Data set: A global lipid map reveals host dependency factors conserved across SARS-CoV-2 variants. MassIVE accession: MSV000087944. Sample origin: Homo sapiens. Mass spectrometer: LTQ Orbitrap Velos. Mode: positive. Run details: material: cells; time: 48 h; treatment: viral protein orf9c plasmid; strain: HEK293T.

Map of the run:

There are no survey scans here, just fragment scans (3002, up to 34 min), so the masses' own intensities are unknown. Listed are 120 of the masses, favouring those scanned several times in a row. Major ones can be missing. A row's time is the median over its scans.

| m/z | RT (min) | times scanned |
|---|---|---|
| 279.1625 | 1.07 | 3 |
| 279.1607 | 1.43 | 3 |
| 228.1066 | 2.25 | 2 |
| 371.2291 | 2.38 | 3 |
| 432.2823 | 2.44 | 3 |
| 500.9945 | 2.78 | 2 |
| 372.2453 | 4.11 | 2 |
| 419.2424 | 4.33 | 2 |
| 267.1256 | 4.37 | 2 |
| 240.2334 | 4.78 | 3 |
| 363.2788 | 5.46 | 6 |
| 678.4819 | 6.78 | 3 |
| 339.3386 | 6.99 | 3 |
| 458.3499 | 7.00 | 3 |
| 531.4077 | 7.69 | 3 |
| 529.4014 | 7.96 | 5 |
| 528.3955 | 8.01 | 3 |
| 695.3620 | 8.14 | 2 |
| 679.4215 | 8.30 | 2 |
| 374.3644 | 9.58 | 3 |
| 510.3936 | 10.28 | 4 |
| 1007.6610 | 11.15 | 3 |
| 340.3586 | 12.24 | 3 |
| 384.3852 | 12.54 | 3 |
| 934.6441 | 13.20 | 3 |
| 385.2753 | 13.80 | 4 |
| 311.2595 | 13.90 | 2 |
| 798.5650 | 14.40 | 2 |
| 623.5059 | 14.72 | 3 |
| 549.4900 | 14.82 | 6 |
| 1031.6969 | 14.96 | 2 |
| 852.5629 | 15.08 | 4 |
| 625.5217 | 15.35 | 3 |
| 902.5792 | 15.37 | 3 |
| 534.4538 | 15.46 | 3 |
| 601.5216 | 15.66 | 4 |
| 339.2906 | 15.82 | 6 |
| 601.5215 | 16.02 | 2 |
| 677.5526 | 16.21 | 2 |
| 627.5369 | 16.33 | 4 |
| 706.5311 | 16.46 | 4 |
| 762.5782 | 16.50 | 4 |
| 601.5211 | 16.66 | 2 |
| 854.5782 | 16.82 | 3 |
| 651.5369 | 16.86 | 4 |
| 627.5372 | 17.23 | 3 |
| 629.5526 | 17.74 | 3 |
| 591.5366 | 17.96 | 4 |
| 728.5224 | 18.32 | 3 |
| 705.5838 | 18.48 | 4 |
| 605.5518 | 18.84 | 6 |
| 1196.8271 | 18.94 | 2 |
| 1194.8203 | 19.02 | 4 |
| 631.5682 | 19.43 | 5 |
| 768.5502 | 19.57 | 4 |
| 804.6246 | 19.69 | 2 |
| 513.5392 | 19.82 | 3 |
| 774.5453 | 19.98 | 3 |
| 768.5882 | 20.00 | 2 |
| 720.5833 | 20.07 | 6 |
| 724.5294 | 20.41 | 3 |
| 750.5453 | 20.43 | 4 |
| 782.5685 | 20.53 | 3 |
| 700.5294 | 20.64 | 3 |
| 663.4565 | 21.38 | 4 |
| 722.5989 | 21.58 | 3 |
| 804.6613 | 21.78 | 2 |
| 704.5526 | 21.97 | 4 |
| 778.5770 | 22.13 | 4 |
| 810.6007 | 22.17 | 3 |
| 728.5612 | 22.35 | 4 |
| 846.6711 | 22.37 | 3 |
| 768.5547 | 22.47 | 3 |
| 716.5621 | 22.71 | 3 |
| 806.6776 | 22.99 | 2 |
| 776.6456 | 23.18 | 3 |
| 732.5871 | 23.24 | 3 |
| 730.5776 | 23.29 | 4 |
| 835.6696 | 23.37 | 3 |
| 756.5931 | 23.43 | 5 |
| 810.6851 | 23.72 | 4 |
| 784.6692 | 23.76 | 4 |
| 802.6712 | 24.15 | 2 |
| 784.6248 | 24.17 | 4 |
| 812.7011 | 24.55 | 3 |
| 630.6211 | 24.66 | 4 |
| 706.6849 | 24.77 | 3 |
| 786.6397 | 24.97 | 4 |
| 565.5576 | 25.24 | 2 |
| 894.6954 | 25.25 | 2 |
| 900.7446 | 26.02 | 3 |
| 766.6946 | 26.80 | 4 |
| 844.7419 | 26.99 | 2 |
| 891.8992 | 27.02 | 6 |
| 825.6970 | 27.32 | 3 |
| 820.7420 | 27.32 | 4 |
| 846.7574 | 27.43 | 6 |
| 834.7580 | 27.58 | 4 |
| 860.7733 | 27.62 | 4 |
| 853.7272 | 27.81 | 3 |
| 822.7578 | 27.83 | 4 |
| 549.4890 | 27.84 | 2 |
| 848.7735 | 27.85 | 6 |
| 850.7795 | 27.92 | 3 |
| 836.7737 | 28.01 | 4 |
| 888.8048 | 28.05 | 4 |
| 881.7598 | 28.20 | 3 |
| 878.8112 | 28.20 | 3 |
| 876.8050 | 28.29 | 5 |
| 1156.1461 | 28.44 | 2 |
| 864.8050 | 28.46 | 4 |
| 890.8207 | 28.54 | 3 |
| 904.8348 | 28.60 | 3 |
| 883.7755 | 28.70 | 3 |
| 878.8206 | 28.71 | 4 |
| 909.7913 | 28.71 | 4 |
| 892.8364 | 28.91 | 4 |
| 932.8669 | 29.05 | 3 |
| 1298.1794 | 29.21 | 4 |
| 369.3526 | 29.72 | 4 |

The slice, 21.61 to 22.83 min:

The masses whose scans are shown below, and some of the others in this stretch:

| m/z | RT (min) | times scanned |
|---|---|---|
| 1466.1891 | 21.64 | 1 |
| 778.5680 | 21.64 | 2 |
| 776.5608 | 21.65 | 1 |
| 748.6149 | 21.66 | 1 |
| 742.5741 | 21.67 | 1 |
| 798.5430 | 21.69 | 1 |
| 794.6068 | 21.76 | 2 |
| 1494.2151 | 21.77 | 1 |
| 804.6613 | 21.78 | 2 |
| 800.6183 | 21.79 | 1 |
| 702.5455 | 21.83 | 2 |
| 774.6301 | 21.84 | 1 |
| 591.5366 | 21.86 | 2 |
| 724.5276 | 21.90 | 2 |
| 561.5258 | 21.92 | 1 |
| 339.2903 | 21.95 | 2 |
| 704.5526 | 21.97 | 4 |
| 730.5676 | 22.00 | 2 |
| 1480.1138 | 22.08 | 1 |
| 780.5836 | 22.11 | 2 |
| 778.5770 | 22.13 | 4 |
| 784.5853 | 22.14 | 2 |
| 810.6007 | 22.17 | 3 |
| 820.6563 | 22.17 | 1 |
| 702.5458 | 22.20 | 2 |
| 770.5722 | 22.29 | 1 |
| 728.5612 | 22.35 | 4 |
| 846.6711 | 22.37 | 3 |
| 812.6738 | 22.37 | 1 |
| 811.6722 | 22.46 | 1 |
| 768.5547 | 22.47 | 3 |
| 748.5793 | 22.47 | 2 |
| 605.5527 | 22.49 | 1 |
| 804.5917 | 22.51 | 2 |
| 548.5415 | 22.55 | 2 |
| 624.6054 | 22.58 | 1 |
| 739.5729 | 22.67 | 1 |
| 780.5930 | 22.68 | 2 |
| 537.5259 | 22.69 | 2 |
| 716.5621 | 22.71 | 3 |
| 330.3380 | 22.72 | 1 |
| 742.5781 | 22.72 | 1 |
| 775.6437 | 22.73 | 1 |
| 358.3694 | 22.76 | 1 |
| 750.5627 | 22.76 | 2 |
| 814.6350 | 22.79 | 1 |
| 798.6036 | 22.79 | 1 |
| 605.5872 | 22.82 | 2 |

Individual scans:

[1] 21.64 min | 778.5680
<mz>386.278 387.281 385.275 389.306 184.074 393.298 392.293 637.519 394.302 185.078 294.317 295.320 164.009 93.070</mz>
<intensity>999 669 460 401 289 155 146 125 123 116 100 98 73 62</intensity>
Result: Tentative composition C45H79NO7P+. The selected precursor is its M+2 isotope peak.

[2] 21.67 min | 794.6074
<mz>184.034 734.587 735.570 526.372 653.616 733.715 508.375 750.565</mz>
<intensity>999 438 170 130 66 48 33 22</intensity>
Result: Tentative composition C46H85NO7P+. This scan alone may not settle the call. Much of the strong signal is not assigned to this ion.

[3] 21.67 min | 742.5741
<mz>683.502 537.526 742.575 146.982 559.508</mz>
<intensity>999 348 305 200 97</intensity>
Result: Ion C40H82NNaO7P+, likely [M+Na]+ of C40H82NO7P; structure open. Confidence 0.95. Class: Glycerophospholipids.
Annotated peaks: m/z 146.982 C2H5NaO4P+; m/z 537.526 C35H69O3+; m/z 559.508 C35H68NaO3+; m/z 683.502 C37H73NaO7P+; m/z 742.575 C40H82NNaO7P+ precursor

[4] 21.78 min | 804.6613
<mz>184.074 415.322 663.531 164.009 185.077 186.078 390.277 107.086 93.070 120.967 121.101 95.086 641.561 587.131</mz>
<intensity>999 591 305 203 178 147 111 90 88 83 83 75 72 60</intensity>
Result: Small ions: 121.101 C9H13+, 107.086 C8H11+, 95.086 C7H11+, 93.070 C7H9+. No confident formula. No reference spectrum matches.

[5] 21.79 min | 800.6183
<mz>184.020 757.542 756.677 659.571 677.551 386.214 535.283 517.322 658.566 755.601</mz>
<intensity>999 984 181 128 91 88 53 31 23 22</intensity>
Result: Tentative composition C45H87NO8P+. This scan alone may not settle the call. Much of the strong signal is not assigned to this ion.

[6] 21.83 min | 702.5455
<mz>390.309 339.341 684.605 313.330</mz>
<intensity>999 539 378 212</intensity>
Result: The ion is C39H77NO7P+. This scan alone may not settle the call. Much of the strong signal is not assigned to this ion.

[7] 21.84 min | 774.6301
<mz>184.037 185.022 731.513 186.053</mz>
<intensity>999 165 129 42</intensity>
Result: Tentative composition C44H87NO7P+. The selected precursor is its M+2 isotope peak. Confidence 0.51.

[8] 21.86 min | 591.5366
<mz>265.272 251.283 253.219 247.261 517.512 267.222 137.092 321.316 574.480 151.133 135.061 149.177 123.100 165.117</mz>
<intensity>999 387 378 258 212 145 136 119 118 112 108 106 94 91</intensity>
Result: Tentative composition C38H71O4+. Much of the strong signal is not assigned to this ion.

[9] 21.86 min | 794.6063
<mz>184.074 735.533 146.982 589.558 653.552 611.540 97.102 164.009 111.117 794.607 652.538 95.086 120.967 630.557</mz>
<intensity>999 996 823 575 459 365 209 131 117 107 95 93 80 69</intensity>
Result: The ion is C44H86NNaO7P+. Confidence 0.96. Class: Glycerophospholipids.
Annotated peaks: m/z 95.086 C7H11+; m/z 97.102 C7H13+; m/z 111.117 C8H15+; m/z 146.982 C2H5NaO4P+; m/z 164.009 C2H8NNaO4P+; m/z 589.558 C39H73O3+; m/z 735.533 C41H77NaO7P+; m/z 794.607 C44H86NNaO7P+ precursor

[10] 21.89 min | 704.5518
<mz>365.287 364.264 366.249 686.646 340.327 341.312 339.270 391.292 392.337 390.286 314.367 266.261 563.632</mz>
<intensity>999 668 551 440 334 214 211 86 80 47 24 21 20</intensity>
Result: Tentative composition C39H77NO7P+. The selected precursor is its M+2 isotope peak. Confidence 0.71.

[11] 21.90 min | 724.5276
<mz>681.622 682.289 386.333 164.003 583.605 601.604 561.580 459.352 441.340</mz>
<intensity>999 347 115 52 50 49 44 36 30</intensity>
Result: The ion is C39H76NNaO7P+. This scan alone may not settle the call. Much of the strong signal is not assigned to this ion.

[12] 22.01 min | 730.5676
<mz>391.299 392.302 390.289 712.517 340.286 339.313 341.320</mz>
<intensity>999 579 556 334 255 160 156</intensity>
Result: Tentative composition C41H79NO7P+. The selected precursor is its M+2 isotope peak.

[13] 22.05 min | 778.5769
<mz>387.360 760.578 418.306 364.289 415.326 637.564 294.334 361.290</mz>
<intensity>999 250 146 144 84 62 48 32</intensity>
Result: The ion is C45H81NO7P+. This scan alone may not settle the call.

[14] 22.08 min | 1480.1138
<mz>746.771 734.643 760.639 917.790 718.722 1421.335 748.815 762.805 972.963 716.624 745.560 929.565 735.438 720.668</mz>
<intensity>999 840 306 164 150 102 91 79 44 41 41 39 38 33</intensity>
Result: Tentative composition C84H157N2O14P2+. This ion alone may not settle the call. Much of the strong signal is not assigned to this ion.

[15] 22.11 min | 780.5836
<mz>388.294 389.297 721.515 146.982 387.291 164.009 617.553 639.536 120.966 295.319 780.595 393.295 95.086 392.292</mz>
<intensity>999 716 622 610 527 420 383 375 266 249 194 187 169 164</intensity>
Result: Small ions: 95.086 C7H11+. No confident formula. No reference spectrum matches.

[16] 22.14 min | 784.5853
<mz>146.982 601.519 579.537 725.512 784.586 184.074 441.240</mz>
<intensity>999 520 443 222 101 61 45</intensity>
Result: Tentative composition C42H84NNaO8P+. Confidence 0.63. Class: Glycerophospholipids.
Annotated peaks: m/z 146.982 C2H5NaO4P+; m/z 441.240 C21H39NaO6P+; m/z 579.537 C37H71O4+; m/z 725.512 C39H75NaO8P+; m/z 784.586 C42H84NNaO8P+ precursor

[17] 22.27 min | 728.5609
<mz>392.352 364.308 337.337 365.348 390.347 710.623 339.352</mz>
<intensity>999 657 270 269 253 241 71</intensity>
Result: Tentative composition C41H79NO7P+. This scan alone may not settle the call.

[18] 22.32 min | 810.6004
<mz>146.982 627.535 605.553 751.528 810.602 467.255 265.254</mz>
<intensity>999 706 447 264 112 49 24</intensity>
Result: Tentative composition C44H86NNaO8P+. This scan alone may not settle the call. Confidence 0.86.
Annotated peaks: m/z 146.982 C2H5NaO4P+; m/z 467.255 C23H41NaO6P+; m/z 605.553 C39H73O4+; m/z 751.528 C41H77NaO8P+; m/z 810.602 C44H86NNaO8P+ precursor

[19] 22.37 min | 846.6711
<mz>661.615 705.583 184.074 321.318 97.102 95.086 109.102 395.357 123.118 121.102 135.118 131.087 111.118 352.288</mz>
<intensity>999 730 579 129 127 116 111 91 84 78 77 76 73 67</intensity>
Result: Small ions: 131.087 C10H11+, 121.102 C9H13+, 97.102 C7H13+, 95.086 C7H11+. No confident formula. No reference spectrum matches.

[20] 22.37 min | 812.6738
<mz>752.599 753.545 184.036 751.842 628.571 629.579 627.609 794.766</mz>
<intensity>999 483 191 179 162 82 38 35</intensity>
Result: A weak lead: SM 42:3;O2, C47H91N2O6P, [M+H]+. The selected precursor is its M+1 isotope peak. Confidence 0.57.

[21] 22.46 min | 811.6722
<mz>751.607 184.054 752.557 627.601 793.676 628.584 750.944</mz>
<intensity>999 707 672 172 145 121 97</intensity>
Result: Tentative composition C47H92N2O6P+. This scan alone may not settle the call.

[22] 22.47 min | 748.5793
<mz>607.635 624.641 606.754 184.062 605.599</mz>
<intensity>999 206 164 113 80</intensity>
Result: Tentative composition C41H81NO8P+. The selected precursor is its M+2 isotope peak.

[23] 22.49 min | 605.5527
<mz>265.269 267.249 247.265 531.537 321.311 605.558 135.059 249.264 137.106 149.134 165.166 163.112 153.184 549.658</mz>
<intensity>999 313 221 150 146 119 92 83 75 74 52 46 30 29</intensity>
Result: Tentative composition C39H73O4+. Much of the strong signal is not assigned to this ion.

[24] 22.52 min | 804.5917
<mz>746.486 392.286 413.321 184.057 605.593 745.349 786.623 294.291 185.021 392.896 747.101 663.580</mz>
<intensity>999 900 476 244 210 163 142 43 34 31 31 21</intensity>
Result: Tentative composition C47H83NO7P+. This scan alone may not settle the call. Confidence 0.76.
Annotated peaks: m/z 605.593 C43H75N+•

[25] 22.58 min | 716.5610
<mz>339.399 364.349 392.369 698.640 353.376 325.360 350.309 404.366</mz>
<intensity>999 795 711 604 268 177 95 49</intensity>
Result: Tentative composition C40H79NO7P+. This scan alone may not settle the call.

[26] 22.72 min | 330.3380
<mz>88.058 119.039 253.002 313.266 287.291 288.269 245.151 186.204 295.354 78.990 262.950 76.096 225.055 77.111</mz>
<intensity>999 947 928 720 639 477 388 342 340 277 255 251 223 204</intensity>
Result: The ion is C20H44NO2+. Much of the strong signal is not assigned to this ion.

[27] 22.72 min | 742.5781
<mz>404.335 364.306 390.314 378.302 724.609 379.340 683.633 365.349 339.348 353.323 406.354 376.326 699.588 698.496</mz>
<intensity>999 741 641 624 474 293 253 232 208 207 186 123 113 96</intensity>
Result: Tentative composition C42H81NO7P+.

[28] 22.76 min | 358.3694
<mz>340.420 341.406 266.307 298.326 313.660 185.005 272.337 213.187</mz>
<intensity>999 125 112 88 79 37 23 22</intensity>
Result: The ion is C22H48NO2+. This scan alone may not settle the call.

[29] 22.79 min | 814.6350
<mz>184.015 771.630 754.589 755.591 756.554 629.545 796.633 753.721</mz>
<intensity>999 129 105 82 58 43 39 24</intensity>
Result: Tentative composition C46H89NO8P+. This scan alone may not settle the call.

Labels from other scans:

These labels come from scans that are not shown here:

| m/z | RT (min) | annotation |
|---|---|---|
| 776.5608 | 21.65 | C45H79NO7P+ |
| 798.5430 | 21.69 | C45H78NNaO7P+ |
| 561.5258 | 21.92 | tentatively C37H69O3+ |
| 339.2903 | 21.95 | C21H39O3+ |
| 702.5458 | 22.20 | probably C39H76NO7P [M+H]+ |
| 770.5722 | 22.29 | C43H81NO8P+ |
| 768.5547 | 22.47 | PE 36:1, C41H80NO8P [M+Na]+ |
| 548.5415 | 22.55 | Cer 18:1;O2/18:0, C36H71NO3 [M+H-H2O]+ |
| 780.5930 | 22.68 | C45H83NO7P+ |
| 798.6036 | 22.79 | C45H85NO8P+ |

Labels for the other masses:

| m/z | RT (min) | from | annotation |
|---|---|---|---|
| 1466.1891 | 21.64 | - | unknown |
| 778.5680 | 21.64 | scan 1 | perhaps an isotope peak of C45H79NO7P+ |
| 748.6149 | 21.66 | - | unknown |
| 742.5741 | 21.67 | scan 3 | probably C40H82NO7P [M+Na]+ |
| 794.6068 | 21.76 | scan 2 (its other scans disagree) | tentatively C46H85NO7P+ (the spectrum may be mixed) |
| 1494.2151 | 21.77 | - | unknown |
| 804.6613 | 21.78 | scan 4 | unknown |
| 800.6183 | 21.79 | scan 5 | tentatively C45H87NO8P+ (the spectrum may be mixed) |
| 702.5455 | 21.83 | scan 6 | probably C39H77NO7P+ (the spectrum may be mixed) |
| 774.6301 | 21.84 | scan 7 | perhaps an isotope peak of C44H87NO7P+ |
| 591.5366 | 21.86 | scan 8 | tentatively C38H71O4+ (the spectrum may be mixed) |
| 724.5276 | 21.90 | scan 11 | probably C39H76NNaO7P+ (the spectrum may be mixed) |
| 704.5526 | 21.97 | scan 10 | perhaps an isotope peak of C39H77NO7P+ |
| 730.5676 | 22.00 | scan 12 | perhaps an isotope peak of C41H79NO7P+ |
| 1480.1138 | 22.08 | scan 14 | tentatively C84H157N2O14P2+ (the spectrum may be mixed) |
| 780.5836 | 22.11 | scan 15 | unknown |
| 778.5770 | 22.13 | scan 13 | probably C45H81NO7P+ |
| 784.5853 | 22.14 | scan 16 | tentatively C42H84NNaO8P+ |
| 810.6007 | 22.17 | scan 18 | tentatively C44H86NNaO8P+ |
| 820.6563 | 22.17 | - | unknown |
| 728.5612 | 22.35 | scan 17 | tentatively C41H79NO7P+ |
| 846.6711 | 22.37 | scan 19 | unknown |
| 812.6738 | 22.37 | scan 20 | perhaps an isotope peak of C47H92N2O6P+ |
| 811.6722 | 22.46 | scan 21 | tentatively C47H92N2O6P+ |
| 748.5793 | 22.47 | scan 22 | perhaps an isotope peak of C41H81NO8P+ |
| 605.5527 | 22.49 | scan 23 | tentatively C39H73O4+ (the spectrum may be mixed) |
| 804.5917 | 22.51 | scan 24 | tentatively C47H83NO7P+ |
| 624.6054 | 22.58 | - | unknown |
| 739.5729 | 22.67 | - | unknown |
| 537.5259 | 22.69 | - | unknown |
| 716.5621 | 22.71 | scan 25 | tentatively C40H79NO7P+ |
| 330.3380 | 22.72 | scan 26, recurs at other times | probably C20H44NO2+ (the spectrum may be mixed) (perhaps background, or a peak's tail) |
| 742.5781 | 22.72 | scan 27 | tentatively C42H81NO7P+ |
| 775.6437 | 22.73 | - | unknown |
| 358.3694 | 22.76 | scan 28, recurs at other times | probably C22H48NO2+ (perhaps background, or a peak's tail) |
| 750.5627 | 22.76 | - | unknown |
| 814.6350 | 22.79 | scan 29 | tentatively C46H89NO8P+ |
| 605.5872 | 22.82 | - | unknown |